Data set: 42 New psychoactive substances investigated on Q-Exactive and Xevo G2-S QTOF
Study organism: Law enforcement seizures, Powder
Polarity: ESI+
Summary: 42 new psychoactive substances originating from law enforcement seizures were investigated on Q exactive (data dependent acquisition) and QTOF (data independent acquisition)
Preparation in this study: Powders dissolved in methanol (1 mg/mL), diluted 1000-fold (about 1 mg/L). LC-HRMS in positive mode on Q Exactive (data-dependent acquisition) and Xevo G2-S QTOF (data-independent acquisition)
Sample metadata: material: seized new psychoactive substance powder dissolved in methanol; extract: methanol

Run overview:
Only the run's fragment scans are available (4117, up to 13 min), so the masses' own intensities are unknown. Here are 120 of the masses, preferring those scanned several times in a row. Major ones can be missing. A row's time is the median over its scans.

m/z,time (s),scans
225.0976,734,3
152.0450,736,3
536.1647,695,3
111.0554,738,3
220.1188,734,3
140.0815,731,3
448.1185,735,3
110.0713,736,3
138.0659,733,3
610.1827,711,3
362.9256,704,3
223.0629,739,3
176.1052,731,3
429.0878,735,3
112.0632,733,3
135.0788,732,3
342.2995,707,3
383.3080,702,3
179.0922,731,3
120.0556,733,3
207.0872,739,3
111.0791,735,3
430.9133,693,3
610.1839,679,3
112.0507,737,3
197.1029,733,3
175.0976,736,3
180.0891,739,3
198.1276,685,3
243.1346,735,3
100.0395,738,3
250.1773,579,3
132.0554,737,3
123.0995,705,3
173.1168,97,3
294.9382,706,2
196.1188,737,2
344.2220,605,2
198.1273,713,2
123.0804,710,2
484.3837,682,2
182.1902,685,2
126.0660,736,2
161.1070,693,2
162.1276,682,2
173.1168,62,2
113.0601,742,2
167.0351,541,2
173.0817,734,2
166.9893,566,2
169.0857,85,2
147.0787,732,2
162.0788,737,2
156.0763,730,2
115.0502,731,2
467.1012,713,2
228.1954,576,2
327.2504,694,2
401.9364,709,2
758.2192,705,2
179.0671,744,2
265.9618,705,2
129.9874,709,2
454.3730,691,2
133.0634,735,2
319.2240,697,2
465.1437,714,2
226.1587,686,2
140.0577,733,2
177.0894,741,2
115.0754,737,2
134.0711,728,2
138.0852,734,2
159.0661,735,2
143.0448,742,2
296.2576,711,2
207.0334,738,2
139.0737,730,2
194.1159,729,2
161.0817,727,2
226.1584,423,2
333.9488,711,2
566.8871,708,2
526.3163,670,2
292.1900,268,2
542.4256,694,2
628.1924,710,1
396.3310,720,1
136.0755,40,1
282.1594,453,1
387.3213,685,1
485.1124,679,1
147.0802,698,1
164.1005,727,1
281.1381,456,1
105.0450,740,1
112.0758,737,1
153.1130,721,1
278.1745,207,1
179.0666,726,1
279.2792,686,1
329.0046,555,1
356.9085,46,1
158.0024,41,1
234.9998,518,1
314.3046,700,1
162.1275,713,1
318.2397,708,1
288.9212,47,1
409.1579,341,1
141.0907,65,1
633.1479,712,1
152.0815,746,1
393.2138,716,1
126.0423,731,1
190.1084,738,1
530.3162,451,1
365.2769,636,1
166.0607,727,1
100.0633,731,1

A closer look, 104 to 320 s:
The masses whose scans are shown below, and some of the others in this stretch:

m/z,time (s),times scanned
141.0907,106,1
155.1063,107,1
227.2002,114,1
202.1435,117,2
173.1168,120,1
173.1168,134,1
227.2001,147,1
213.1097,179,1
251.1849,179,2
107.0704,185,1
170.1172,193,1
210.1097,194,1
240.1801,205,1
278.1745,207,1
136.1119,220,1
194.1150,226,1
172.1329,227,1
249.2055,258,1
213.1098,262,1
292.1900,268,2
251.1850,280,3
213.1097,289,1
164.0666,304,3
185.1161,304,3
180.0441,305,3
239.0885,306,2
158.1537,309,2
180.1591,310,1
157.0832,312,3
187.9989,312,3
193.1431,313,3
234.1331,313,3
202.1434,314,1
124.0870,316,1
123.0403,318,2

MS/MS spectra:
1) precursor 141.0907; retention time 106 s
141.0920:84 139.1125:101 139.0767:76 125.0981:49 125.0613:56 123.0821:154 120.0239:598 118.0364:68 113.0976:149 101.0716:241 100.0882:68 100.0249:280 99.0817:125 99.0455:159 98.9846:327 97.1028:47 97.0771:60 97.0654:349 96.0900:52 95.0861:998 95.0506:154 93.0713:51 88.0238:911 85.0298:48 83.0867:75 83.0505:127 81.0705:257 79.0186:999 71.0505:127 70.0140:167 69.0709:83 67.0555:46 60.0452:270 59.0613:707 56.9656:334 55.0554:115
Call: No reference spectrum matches. No confident formula. Losses from the precursor: C2H2O to 99.0817, CH2O2 to 95.0861, C2H4O2 to 81.0705. Low-mass fragments fit 101.0716 C4H9N2O+, 97.0771 C5H9N2+, 97.0654 C6H9O+, 95.0861 C7H11+, 81.0705 C6H9+, 69.0709 C5H9+.

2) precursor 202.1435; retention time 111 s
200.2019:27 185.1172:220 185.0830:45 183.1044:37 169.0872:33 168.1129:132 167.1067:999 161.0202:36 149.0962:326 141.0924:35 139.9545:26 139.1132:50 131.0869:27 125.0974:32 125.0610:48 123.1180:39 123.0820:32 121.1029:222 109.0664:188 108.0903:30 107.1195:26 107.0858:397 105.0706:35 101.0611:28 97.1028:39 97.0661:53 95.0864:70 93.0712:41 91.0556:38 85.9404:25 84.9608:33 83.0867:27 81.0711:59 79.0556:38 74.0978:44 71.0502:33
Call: Ion C10H20NO3+, likely [M+NH4]+ of C10H16O3; structure open. This scan alone may not settle the call. Confidence 0.71.
Ranked candidates for C10H16O3 [M+NH4]+: 0.10 CC(=O)CCCCC1CCC(=O)O1 (in silico) | 0.03 CC(=O)CCC1CC(=O)OC1(C)C | 0.87 none of these
Peak formulas, by exact mass: m/z 185.1172 C10H17O3+ | m/z 167.1067 C10H15O2+ | m/z 149.0962 C10H13O+ | m/z 125.0610 C7H9O2+ | m/z 107.0858 C8H11+ | m/z 95.0864 C7H11+

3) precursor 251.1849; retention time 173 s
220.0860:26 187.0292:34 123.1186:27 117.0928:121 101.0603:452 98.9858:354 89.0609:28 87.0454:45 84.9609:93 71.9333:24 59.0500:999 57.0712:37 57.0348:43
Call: Tentative composition C12H27O5+. This spectrum alone may not be enough to confirm it. Confidence 0.69.
Ranked candidates for C12H26O5 [M+H]+: 0.06 Tetrapropylene glycol, CC(O)COC(C)COC(C)COC(C)CO | 0.05 3-[3-[3-(3-hydroxypropoxy)propoxy]propoxy]propan-1-ol, OCCCOCCCOCCCOCCCO | 0.03 CC(O)COCC(C)OC(C)COCC(C)O | 0.86 none of these
Peak formulas, by exact mass: m/z 101.0603 C5H9O2+ | m/z 59.0500 C3H7O+

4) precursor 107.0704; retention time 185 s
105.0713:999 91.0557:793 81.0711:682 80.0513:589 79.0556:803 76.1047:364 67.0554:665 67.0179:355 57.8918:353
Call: Tentative composition C4H11O3+. This scan alone may not settle the call. Much of the strong signal is not assigned to this ion.

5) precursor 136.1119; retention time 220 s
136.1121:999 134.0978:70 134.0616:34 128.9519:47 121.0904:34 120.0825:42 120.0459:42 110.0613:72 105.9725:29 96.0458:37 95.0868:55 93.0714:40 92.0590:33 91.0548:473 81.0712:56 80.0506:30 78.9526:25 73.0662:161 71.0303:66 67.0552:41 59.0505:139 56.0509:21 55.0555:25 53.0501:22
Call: Tentative composition C9H14N+. This spectrum alone may not be enough to confirm it.

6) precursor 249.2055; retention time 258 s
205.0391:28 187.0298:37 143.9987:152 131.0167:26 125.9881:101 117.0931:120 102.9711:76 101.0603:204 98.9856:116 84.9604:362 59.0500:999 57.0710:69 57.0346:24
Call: Ion C13H29O4+, likely [M+H]+ of C13H28O4; structure open. Confidence 0.82. Likely class: Organooxygen compounds.
Ranked candidates for C13H28O4 [M+H]+: 0.08 3-[3-(3-butoxypropoxy)propoxy]propan-1-ol, CCCCOCCCOCCCOCCCO | 0.05 Tri(propylene glycol) butyl ether, CCCCOCC(C)OCC(C)OCC(C)O | 0.04 Tripropylene glycol butyl ether, CCCCOC(CC)OC(C)COC(O)CC | 0.03 2-[2-(2-butoxypropoxy)propoxy]propan-1-ol, CCCCOC(C)COC(C)COC(C)CO | 0.80 none of these
Peak formulas, by exact mass: m/z 101.0603 C5H9O2+ | m/z 59.0500 C3H7O+ | m/z 57.0710 C4H9+

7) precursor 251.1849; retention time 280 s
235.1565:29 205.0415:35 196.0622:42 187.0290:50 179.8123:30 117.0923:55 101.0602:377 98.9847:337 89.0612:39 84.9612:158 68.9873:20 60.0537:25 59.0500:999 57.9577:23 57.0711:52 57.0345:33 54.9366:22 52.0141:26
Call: Tentative composition C12H27O5+. This spectrum alone may not be enough to confirm it. Confidence 0.62.
Peak formulas, by exact mass: m/z 101.0602 C5H9O2+ | m/z 59.0500 C3H7O+

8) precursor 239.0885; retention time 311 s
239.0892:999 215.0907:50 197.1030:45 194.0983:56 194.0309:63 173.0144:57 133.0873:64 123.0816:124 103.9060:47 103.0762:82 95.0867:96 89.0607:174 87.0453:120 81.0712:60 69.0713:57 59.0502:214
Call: Tentatively Lactone G (AA-DEG), O=C1CCCCC(=O)OCCOCCO1 (C10H16O5, [M+Na]+). Another ion of the same compound would help confirm this. Confidence 0.58.
Peak formulas, by exact mass: m/z 239.0892 C10H16NaO5+ (precursor) | m/z 123.0816 C8H11O+ | m/z 103.0762 C5H11O2+ | m/z 95.0867 C7H11+ | m/z 89.0607 C4H9O2+ | m/z 59.0502 C3H7O+

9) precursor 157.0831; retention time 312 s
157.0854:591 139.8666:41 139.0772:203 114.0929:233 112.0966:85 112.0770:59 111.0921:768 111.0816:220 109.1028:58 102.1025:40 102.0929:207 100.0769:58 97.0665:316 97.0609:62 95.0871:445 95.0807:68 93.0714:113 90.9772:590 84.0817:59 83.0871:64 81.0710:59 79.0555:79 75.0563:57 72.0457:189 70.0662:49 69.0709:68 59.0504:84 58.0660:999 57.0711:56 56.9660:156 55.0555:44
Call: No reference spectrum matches. No confident formula. Low-mass fragments fit 111.0921 C6H11N2+.

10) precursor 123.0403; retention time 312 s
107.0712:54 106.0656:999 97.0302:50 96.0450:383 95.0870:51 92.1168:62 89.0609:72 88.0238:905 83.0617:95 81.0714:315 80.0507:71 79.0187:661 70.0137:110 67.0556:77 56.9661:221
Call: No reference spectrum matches. No confident formula.

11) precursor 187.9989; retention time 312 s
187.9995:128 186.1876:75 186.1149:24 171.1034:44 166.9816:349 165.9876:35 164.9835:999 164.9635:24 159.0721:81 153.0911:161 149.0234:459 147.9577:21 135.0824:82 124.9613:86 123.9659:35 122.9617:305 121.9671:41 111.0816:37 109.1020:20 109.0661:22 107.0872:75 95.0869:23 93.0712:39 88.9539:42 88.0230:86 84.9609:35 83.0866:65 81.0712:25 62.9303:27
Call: Reads as inorganic or metal-containing ion. Confidence 0.80.

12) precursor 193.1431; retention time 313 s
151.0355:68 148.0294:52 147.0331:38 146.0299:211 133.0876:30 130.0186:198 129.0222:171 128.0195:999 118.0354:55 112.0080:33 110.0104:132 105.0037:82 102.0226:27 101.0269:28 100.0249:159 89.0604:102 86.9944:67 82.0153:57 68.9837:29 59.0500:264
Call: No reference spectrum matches. No confident formula. Low-mass fragments fit 89.0604 C4H9O2+, 59.0500 C3H7O+.

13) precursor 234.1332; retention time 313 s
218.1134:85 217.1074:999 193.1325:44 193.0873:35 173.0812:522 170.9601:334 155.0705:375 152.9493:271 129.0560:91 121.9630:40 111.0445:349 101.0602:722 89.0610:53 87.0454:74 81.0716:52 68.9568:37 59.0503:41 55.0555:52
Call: Tentatively Lactone G (AA-DEG), O=C1CCCCC(=O)OCCOCCO1 (C10H16O5, [M+NH4]+). Confidence 0.63.
Ranked candidates for C10H16O5 [M+NH4]+: 0.63 Lactone G (AA-DEG), O=C1CCCCC(=O)OCCOCCO1 | 0.37 none of these
Peak formulas, by exact mass: m/z 217.1074 C10H17O5+ | m/z 173.0812 C8H13O4+ | m/z 155.0705 C8H11O3+ | m/z 111.0445 C6H7O2+ | m/z 101.0602 C5H9O2+

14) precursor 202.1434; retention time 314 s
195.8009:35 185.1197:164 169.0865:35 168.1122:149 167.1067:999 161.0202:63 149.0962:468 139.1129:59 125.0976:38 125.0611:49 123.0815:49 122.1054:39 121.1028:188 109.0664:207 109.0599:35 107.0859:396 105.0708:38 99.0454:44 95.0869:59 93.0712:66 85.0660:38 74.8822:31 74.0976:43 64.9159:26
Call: Tentative composition C10H20NO3+. This spectrum alone may not be enough to confirm it. Confidence 0.57.
Peak formulas, by exact mass: m/z 167.1067 C10H15O2+ | m/z 149.0962 C10H13O+ | m/z 139.1129 C9H15O+ | m/z 123.0815 C8H11O+ | m/z 107.0859 C8H11+

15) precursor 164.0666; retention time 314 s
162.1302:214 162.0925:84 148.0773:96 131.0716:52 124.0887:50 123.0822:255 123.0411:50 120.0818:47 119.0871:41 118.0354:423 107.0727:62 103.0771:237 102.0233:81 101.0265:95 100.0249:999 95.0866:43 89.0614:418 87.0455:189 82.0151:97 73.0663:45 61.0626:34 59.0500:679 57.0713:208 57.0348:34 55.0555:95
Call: Reads as magnesium adduct ion (MgC6H10N3O+). This scan alone may not settle the call. Confidence 0.88.

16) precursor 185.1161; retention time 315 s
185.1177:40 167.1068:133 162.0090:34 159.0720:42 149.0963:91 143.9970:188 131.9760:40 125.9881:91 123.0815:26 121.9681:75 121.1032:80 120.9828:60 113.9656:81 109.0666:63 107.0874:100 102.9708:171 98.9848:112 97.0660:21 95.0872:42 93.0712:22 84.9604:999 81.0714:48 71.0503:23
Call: Tentative composition C10H17O3+. Another ion of the same compound would help confirm this. Much of the strong signal is not assigned to this ion.

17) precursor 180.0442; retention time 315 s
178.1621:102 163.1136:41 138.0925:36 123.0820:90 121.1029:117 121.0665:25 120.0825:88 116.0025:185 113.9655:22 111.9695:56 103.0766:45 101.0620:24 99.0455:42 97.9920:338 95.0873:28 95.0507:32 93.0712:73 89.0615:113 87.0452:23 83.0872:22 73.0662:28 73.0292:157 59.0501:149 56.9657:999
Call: Reads as calcium adduct ion (CaC6H10N3O+). Confidence 0.62.

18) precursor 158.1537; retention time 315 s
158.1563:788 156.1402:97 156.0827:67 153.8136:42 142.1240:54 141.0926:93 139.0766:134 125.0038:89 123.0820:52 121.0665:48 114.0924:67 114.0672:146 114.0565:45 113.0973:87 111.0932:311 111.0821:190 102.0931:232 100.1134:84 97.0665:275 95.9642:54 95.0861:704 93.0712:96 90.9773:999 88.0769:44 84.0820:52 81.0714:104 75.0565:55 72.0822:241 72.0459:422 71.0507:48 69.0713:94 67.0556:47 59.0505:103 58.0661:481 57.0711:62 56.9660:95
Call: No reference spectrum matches. No confident formula. Low-mass fragments fit 114.0924 C6H12NO+, 113.0973 C7H13O+, 58.0661 C3H8N+.

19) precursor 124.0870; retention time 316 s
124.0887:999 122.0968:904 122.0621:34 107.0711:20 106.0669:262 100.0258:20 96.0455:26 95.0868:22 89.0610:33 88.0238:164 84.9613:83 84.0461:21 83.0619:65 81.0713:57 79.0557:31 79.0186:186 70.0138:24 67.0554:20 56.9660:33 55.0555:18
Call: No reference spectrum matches. No confident formula.

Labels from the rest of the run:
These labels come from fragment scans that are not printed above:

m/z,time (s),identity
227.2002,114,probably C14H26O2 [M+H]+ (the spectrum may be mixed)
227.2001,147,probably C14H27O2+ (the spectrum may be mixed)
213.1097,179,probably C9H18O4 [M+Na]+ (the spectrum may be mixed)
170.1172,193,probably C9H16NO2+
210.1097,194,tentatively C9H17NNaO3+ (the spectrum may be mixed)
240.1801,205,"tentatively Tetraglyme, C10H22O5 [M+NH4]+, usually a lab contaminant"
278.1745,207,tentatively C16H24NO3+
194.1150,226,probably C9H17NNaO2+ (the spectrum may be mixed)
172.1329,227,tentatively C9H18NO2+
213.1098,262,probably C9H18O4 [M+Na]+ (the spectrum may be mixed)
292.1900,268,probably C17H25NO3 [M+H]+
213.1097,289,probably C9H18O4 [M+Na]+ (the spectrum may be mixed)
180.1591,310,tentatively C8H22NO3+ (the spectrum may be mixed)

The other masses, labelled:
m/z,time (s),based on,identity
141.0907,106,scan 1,not assigned
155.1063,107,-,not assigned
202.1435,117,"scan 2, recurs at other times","probably C10H16O3 [M+NH4]+ (perhaps background, or a peak's tail)"
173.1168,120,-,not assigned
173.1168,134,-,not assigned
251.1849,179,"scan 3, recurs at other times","tentatively C12H27O5+ (perhaps background, or a peak's tail)"
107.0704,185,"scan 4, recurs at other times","tentatively C4H11O3+ (the spectrum may be mixed) (perhaps background, or a peak's tail)"
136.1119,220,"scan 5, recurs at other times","tentatively C9H14N+ (perhaps background, or a peak's tail)"
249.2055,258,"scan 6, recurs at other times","probably C13H28O4 [M+H]+ (perhaps background, or a peak's tail)"
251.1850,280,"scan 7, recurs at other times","tentatively C12H27O5+ (perhaps background, or a peak's tail)"
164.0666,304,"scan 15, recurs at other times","probably a magnesium adduct ion (perhaps background, or a peak's tail)"
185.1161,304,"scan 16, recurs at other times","tentatively C10H17O3+ (the spectrum may be mixed) (perhaps background, or a peak's tail)"
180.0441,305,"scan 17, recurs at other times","probably a calcium adduct ion (perhaps background, or a peak's tail)"
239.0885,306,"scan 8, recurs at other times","tentatively Lactone G (AA-DEG), C10H16O5 [M+Na]+, usually a lab contaminant (perhaps background, or a peak's tail)"
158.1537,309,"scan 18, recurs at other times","not assigned (perhaps background, or a peak's tail)"
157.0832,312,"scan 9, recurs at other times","not assigned (perhaps background, or a peak's tail)"
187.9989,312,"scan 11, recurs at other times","probably an inorganic or metal-containing ion (perhaps background, or a peak's tail)"
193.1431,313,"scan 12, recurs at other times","not assigned (perhaps background, or a peak's tail)"
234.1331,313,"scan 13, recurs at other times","tentatively Lactone G (AA-DEG), C10H16O5 [M+NH4]+, usually a lab contaminant (perhaps background, or a peak's tail)"
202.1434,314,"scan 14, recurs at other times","tentatively C10H20NO3+ (perhaps background, or a peak's tail)"
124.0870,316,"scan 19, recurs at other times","not assigned (perhaps background, or a peak's tail)"
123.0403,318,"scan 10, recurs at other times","not assigned (perhaps background, or a peak's tail)"